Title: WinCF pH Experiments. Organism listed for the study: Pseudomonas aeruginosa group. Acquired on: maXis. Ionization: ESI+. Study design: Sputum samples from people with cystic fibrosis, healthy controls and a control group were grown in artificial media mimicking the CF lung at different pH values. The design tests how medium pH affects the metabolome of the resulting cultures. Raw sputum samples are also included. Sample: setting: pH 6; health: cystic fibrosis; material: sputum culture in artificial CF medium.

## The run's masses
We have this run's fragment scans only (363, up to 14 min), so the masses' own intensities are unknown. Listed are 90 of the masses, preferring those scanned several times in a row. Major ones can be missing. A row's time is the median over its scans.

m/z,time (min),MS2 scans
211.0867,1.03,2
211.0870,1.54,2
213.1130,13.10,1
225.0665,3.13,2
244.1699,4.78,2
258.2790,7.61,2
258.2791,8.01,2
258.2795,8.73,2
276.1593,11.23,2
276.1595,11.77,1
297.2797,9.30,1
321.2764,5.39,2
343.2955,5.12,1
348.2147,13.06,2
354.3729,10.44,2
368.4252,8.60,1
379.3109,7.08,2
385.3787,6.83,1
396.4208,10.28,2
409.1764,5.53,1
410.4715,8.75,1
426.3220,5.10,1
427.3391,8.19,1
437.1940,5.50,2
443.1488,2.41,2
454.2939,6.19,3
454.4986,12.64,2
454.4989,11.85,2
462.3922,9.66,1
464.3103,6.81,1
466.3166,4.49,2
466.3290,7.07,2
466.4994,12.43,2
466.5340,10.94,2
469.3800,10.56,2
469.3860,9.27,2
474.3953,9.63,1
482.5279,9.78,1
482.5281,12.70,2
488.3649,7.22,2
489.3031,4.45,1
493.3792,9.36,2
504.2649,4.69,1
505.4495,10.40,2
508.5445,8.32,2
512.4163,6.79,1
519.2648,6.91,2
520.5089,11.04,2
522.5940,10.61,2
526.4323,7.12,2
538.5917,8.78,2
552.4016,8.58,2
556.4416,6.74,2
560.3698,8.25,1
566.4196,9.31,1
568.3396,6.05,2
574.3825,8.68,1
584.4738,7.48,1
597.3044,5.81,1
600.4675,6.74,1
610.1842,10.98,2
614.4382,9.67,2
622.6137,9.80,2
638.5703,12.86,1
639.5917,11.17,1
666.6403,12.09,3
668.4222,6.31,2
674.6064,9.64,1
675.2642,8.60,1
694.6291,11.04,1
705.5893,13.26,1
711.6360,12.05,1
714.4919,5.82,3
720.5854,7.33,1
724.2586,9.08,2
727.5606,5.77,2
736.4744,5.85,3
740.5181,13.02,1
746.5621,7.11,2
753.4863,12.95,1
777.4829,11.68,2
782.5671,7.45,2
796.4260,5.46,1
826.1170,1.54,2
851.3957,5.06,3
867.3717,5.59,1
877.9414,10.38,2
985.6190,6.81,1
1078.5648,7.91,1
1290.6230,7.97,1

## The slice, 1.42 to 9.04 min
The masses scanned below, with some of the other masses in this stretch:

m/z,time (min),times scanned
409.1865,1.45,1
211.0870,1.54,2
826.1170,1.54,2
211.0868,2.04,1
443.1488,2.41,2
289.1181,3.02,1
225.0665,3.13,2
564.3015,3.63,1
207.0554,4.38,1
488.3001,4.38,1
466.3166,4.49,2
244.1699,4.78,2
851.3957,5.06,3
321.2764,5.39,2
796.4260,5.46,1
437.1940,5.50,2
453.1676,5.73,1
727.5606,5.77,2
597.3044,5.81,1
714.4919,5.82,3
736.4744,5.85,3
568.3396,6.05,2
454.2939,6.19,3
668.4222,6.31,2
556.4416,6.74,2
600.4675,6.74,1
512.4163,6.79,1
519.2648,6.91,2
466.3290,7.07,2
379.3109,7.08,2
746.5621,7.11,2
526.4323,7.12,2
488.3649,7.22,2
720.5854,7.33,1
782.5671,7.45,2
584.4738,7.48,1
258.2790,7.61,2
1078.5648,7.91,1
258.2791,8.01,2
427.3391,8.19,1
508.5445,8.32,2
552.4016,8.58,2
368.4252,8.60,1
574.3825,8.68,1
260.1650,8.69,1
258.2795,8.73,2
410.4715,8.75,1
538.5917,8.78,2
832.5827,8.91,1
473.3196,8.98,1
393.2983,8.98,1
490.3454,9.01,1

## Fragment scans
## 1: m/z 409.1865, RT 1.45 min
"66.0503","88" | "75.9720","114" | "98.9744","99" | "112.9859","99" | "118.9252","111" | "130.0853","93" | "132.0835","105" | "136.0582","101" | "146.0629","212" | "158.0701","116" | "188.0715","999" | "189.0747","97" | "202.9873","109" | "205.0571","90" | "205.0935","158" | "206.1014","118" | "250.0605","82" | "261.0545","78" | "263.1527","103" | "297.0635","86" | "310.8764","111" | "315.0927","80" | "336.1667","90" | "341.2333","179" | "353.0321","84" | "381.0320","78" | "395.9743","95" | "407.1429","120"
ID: Tentative composition C22H25N4O4+. Estimated probability 0.63.
Peaks: 263.1527 = C18H19N2+ | 261.0545 = C17H9O3+ | 250.0605 = C14H8N3O2+ | 205.0935 = C6H13N4O4+ | 188.0715 = C11H10NO2+ | 158.0701 = C9H8N3+ | 130.0853 = C6H12NO2+ | 112.9859 = C4HO4+

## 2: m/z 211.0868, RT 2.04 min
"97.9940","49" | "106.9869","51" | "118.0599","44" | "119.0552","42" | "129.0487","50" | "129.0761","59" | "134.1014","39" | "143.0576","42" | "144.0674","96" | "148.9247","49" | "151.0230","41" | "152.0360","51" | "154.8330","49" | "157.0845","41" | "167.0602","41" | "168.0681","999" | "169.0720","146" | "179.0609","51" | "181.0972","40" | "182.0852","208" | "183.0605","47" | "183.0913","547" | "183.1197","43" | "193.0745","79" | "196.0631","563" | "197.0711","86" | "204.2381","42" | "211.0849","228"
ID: Level 3: C13H10N2O | [M+H]+ | Pyocyanin or isomer | Cn1c2cccc(=O)c-2nc2ccccc21. Belongs to Organoheterocyclic compounds / Diazanaphthalenes.
Peaks: 211.0849 = C13H11N2O+ (precursor) | 197.0711 = C12H9N2O+ (loss of CH2) | 196.0631 = C12H8N2O+• | 193.0745 = C13H9N2+ (loss of H2O) | 183.0913 = C12H11N2+ (loss of CO) | 168.0681 = C11H8N2+• | 167.0602 = C11H7N2+ (loss of C2H4O)

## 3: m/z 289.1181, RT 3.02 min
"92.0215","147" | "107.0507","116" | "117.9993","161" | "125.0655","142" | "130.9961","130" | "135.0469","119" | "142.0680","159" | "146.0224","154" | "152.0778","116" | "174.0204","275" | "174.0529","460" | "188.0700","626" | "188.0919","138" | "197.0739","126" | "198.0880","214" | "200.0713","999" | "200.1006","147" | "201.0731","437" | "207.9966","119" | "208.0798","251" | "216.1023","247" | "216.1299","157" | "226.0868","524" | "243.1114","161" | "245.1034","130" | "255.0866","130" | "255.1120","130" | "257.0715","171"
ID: Likely formula C15H16N2O4 ([M+H]+, ion C15H17N2O4+). Estimated probability 0.91.
Peaks: 245.1034 = C14H15NO3+• | 243.1114 = C14H15N2O2+ (loss of CH2O2) | 226.0868 = C14H12NO2+ (loss of CH5NO2) | 216.1023 = C13H14NO2+ (loss of C2H3NO2) | 200.0713 = C12H10NO2+ (loss of C3H7NO2) | 198.0880 = C10H14O4+• | 188.0700 = C11H10NO2+
Chance of each structure for C15H16N2O4 [M+H]+: Apaziquone, Cn1c(C=CCO)c(CO)c2c1C(=O)C=C(N1CC1)C2=O: 32% | CC(=O)c1cc2ccc(NCC(N)C(=O)O)cc2cc1O (in silico): 4% | NC(CNc1ccc2cc(C(=O)CO)ccc2c1)C(=O)O (in silico): 4% | not listed: 60%

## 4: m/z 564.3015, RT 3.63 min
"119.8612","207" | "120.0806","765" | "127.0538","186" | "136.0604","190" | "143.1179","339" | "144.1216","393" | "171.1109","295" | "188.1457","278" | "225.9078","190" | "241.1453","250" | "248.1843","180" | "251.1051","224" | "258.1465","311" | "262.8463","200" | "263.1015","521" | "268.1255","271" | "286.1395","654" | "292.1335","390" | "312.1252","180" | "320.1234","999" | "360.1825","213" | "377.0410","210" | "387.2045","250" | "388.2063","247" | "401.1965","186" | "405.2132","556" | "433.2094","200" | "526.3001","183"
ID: Tentative composition C27H42N5O8+. This scan alone may not settle the call. Estimated probability 0.81.
Peaks: 405.2132 = C20H29N4O5+ | 388.2063 = C17H30N3O7+ | 360.1825 = C20H26NO5+ | 320.1234 = C15H18N3O5+ | 292.1335 = C19H18NO2+ | 286.1395 = C12H20N3O5+ | 268.1255 = C7H18N5O6+ | 263.1015 = C13H15N2O4+ | 248.1843 = C12H26NO4+ | 241.1453 = C14H17N4+ | 143.1179 = C7H15N2O+ | 136.0604 = C4H10NO4+ | 127.0538 = C10H7+ | 120.0806 = C8H10N+

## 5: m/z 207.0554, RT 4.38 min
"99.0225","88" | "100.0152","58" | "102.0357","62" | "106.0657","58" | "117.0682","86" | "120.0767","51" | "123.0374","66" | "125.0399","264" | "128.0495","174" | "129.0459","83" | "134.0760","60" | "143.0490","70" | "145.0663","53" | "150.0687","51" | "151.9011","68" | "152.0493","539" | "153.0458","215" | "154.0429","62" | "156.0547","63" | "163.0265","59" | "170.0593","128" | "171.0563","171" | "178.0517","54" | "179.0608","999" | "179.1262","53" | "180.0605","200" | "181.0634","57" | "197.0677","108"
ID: The ion is C13H7N2O+. Estimated probability 1.00.
Peaks: 179.0608 = C12H7N2+ (loss of CO) | 152.0493 = C11H6N+ (loss of C2HNO)

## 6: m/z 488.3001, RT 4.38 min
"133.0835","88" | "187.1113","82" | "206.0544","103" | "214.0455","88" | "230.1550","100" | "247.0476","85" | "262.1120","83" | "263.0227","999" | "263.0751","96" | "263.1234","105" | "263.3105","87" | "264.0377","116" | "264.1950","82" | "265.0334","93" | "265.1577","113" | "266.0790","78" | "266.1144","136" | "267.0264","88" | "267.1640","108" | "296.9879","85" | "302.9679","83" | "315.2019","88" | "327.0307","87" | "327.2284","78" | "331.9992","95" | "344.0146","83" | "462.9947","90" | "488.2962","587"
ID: Tentative composition C26H43NNaO6+. This scan alone may not settle the call.

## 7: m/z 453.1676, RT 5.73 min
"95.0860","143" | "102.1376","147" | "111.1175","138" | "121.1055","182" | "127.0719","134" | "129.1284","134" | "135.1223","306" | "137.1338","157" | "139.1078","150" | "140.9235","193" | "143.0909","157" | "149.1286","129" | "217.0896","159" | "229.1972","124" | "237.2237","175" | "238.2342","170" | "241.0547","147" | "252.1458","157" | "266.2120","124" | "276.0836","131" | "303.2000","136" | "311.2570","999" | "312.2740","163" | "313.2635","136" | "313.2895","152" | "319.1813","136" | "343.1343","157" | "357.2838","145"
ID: By mass alone: 111.1175 C8H15+, 95.0860 C7H11+.

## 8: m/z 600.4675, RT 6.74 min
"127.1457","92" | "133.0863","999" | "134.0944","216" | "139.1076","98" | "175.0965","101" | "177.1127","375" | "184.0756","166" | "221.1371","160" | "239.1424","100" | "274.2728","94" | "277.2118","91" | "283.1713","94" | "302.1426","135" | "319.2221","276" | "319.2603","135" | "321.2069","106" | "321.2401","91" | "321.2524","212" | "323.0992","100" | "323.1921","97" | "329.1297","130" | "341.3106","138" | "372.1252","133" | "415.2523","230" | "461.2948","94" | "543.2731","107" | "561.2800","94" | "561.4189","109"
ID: The ion is C30H66NO10+. Estimated probability 1.00. Likely class: Organooxygen compounds.
Peaks: 415.2523 = C18H39O10+ | 321.2401 = C20H33O3+ | 321.2069 = C19H29O4+ | 302.1426 = C10H24NO9+ | 274.2728 = C16H36NO2+ | 239.1424 = C17H19O+ | 221.1371 = C10H21O5+ | 184.0756 = C12H10NO+ | 177.1127 = C8H17O4+ | 175.0965 = C8H15O4+ | 133.0863 = C6H13O3+

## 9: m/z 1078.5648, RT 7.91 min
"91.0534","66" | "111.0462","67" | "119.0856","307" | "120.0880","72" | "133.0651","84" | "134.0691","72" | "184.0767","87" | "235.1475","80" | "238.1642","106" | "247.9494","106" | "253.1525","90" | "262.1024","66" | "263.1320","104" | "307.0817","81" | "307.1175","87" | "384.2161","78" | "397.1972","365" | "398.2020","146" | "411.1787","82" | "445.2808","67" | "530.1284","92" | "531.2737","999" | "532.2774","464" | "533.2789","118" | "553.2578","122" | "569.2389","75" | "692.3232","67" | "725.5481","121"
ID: By mass alone: 119.0856 C9H11+, 91.0534 C7H7+.

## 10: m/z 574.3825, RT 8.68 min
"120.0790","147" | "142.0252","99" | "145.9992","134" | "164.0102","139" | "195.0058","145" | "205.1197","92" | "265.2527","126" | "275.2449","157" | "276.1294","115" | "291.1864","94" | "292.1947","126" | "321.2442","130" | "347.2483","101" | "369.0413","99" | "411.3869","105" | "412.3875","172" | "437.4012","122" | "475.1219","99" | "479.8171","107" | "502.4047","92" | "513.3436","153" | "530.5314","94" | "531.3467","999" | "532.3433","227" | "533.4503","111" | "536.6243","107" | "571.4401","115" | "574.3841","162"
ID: Tentative composition C28H58NNaO7P+. Another ion of the same compound would help confirm this.

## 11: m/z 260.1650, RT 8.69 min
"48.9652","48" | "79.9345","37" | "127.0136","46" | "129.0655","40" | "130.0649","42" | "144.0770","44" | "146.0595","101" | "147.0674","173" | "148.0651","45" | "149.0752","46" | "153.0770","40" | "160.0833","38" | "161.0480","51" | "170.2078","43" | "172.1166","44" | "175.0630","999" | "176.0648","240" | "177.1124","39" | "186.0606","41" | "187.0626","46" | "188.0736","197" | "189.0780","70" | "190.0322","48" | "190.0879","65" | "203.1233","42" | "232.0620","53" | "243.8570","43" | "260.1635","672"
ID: [M+H]+ of C16H21NO2; a weak lead is 2-heptyl-3-hydroxy-4(1H)-Quinolone, CCCCCCCc1nc2ccccc2c(O)c1O or something close to it. This scan alone may not settle the call. Estimated probability 0.54.
Peaks: 260.1635 = C16H22NO2+ (precursor) | 175.0630 = C10H9NO2+• | 147.0674 = C9H9NO+• | 146.0595 = C9H8NO+ | 130.0649 = C9H8N+
Chance of each structure for C16H21NO2 [M+H]+: 2-heptyl-3-hydroxy-4(1H)-Quinolone, CCCCCCCc1nc2ccccc2c(O)c1O: 37% | not listed: 63%

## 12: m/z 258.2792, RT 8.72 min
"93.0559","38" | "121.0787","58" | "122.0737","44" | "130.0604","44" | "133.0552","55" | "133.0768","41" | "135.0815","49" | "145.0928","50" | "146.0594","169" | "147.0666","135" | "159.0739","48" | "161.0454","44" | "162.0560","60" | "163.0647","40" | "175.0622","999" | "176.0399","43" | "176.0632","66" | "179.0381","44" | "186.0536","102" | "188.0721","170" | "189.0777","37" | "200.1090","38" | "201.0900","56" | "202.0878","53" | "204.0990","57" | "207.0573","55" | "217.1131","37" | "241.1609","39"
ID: Tentative composition C16H36NO+. Some main peaks are unassigned, so the spectrum may be mixed.

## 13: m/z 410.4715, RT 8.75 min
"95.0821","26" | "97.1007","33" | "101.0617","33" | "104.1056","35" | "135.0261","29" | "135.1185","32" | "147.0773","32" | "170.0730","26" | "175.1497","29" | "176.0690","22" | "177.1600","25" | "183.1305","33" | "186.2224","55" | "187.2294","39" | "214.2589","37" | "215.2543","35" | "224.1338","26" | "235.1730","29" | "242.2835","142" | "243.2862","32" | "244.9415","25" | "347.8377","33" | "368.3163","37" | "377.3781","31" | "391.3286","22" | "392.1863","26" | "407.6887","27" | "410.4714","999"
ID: Tentative composition C28H60N+.

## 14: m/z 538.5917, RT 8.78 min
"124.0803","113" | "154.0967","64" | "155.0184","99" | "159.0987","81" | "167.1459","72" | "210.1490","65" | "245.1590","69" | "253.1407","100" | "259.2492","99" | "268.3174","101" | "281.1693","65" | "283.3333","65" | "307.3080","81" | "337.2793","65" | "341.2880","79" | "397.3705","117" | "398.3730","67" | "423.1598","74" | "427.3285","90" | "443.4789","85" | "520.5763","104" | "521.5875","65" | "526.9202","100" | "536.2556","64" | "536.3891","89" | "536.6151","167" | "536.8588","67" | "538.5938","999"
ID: Tentative composition C36H76NO+. This scan alone may not settle the call.

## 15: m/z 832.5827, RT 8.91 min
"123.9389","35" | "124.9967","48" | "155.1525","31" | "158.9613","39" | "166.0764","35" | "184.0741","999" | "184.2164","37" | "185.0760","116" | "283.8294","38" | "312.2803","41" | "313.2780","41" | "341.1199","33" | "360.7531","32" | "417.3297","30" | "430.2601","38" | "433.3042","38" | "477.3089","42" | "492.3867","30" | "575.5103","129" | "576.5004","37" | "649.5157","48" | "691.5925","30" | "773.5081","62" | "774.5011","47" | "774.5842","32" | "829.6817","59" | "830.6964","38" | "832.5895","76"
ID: Likely formula C48H82NO8P ([M+H]+, ion C48H83NO8P+). Estimated probability 0.82.
Peaks: 832.5895 = C48H83NO8P+ (precursor) | 774.5011 = C44H73NO8P+ (loss of C4H10) | 773.5081 = C45H74O8P+ (loss of C3H9N) | 184.0741 = C5H15NO4P+

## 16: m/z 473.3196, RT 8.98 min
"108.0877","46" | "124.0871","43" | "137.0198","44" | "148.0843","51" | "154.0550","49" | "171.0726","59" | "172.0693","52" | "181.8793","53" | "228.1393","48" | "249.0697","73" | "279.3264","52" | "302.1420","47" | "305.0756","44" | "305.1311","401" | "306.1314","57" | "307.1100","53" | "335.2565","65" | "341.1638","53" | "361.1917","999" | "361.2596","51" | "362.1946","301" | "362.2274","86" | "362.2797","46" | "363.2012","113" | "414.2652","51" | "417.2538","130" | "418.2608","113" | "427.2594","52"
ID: Likely formula C29H45O3P ([M+H]+, ion C29H46O3P+). Estimated probability 0.85. Likely class: Benzene and substituted derivatives. This scan alone may not settle the call.
Peaks: 418.2608 = C25H39O3P+• | 417.2538 = C25H38O3P+ (loss of C4H8) | 361.1917 = C21H30O3P+ | 305.1311 = C17H22O3P+
Chance of each structure for C29H45O3P [M+H]+: CC(C)(C)c1ccc(OP(C)(=O)Oc2ccc(C(C)(C)C)cc2C(C)(C)C)c(C(C)(C)C)c1: 20% | bis(2,4-ditert-butylphenyl) methyl phosphite, COP(Oc1ccc(C(C)(C)C)cc1C(C)(C)C)Oc1ccc(C(C)(C)C)cc1C(C)(C)C: 11% | Cc1cc(C(C)(C)C)c(OP(O)Oc2ccc(C(C)(C)C)cc2C(C)(C)C)c(C(C)(C)C)c1: 9% | not listed: 60%

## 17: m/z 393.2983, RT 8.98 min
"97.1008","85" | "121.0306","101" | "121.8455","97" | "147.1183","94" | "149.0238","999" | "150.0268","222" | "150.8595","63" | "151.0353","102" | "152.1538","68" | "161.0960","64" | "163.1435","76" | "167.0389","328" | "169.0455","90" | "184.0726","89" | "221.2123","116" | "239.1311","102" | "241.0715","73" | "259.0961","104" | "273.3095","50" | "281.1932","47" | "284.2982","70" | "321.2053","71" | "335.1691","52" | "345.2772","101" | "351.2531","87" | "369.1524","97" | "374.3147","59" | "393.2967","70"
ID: Tentative composition C22H42NaO4+. This scan alone may not settle the call.

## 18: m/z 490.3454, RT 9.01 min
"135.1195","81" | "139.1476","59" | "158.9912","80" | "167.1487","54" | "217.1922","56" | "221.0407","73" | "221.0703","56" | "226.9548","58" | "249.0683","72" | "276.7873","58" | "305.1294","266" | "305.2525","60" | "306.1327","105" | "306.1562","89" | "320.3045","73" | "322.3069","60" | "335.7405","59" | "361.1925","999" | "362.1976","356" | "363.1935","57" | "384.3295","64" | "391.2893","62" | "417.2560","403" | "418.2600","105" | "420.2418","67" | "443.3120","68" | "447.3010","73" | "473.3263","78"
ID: Elutes with scan 16, and the two masses fit one molecule, C29H45O3P, as [M+H]+ there and [M+NH4]+ here. Going by this scan only: Tentative composition C31H44N3O2+. This scan alone may not settle the call. Estimated probability 0.72.
Peaks: 447.3010 = C29H39N2O2+ (loss of C2H5N) | 417.2560 = C27H33N2O2+ (loss of C4H11N) | 361.1925 = C23H25N2O2+ | 320.3045 = C20H38N3+ | 305.1294 = C19H17N2O2+ | 221.0703 = C14H9N2O+ | 217.1922 = C11H25N2O2+ | 139.1476 = C10H19+

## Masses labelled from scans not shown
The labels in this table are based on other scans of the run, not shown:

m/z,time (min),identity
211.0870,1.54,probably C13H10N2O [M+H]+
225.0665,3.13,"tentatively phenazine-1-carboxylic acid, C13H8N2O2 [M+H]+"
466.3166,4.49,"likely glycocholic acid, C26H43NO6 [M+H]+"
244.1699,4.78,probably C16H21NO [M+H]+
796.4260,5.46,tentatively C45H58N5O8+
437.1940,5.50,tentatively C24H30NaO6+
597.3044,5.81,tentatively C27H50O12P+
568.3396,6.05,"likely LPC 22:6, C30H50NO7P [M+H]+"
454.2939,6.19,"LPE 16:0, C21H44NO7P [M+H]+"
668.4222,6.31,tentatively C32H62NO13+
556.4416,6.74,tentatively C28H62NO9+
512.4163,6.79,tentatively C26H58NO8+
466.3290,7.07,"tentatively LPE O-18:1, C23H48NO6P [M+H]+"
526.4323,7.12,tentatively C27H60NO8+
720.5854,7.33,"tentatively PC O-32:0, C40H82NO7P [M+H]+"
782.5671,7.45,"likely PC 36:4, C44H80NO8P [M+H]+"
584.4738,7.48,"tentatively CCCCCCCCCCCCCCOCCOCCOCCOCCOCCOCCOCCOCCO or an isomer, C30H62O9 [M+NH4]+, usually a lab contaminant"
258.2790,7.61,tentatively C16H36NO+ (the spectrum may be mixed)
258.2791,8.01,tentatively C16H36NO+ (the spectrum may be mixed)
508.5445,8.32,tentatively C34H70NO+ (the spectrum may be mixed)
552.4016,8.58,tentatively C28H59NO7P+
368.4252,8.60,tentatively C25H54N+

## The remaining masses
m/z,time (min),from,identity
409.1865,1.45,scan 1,tentatively C22H25N4O4+
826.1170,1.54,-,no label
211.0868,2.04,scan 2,"tentatively Pyocyanin or an isomer, C13H10N2O [M+H]+"
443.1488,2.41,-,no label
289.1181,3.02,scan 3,probably C15H16N2O4 [M+H]+
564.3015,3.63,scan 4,tentatively C27H42N5O8+
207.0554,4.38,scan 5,C13H7N2O+
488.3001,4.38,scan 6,tentatively C26H43NNaO6+
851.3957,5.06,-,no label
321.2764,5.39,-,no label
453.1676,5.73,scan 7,no label
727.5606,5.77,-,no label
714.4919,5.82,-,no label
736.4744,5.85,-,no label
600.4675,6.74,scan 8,C30H66NO10+
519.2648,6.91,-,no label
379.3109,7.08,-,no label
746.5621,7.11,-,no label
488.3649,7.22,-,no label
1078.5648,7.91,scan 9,no label
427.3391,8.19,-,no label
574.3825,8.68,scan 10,tentatively C28H58NNaO7P+
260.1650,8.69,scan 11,"tentatively 2-heptyl-3-hydroxy-4(1H)-Quinolone or an isomer, C16H21NO2 [M+H]+"
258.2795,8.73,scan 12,tentatively C16H36NO+ (the spectrum may be mixed)
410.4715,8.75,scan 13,tentatively C28H60N+
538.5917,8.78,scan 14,tentatively C36H76NO+
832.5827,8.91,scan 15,probably C48H82NO8P [M+H]+
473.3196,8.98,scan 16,probably C29H45O3P [M+H]+
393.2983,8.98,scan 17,tentatively C22H42NaO4+
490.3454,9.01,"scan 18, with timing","tentatively C31H44N3O2+, though it may just be [M+NH4]+ of the molecule that gives 473.3196 (C29H45O3P)"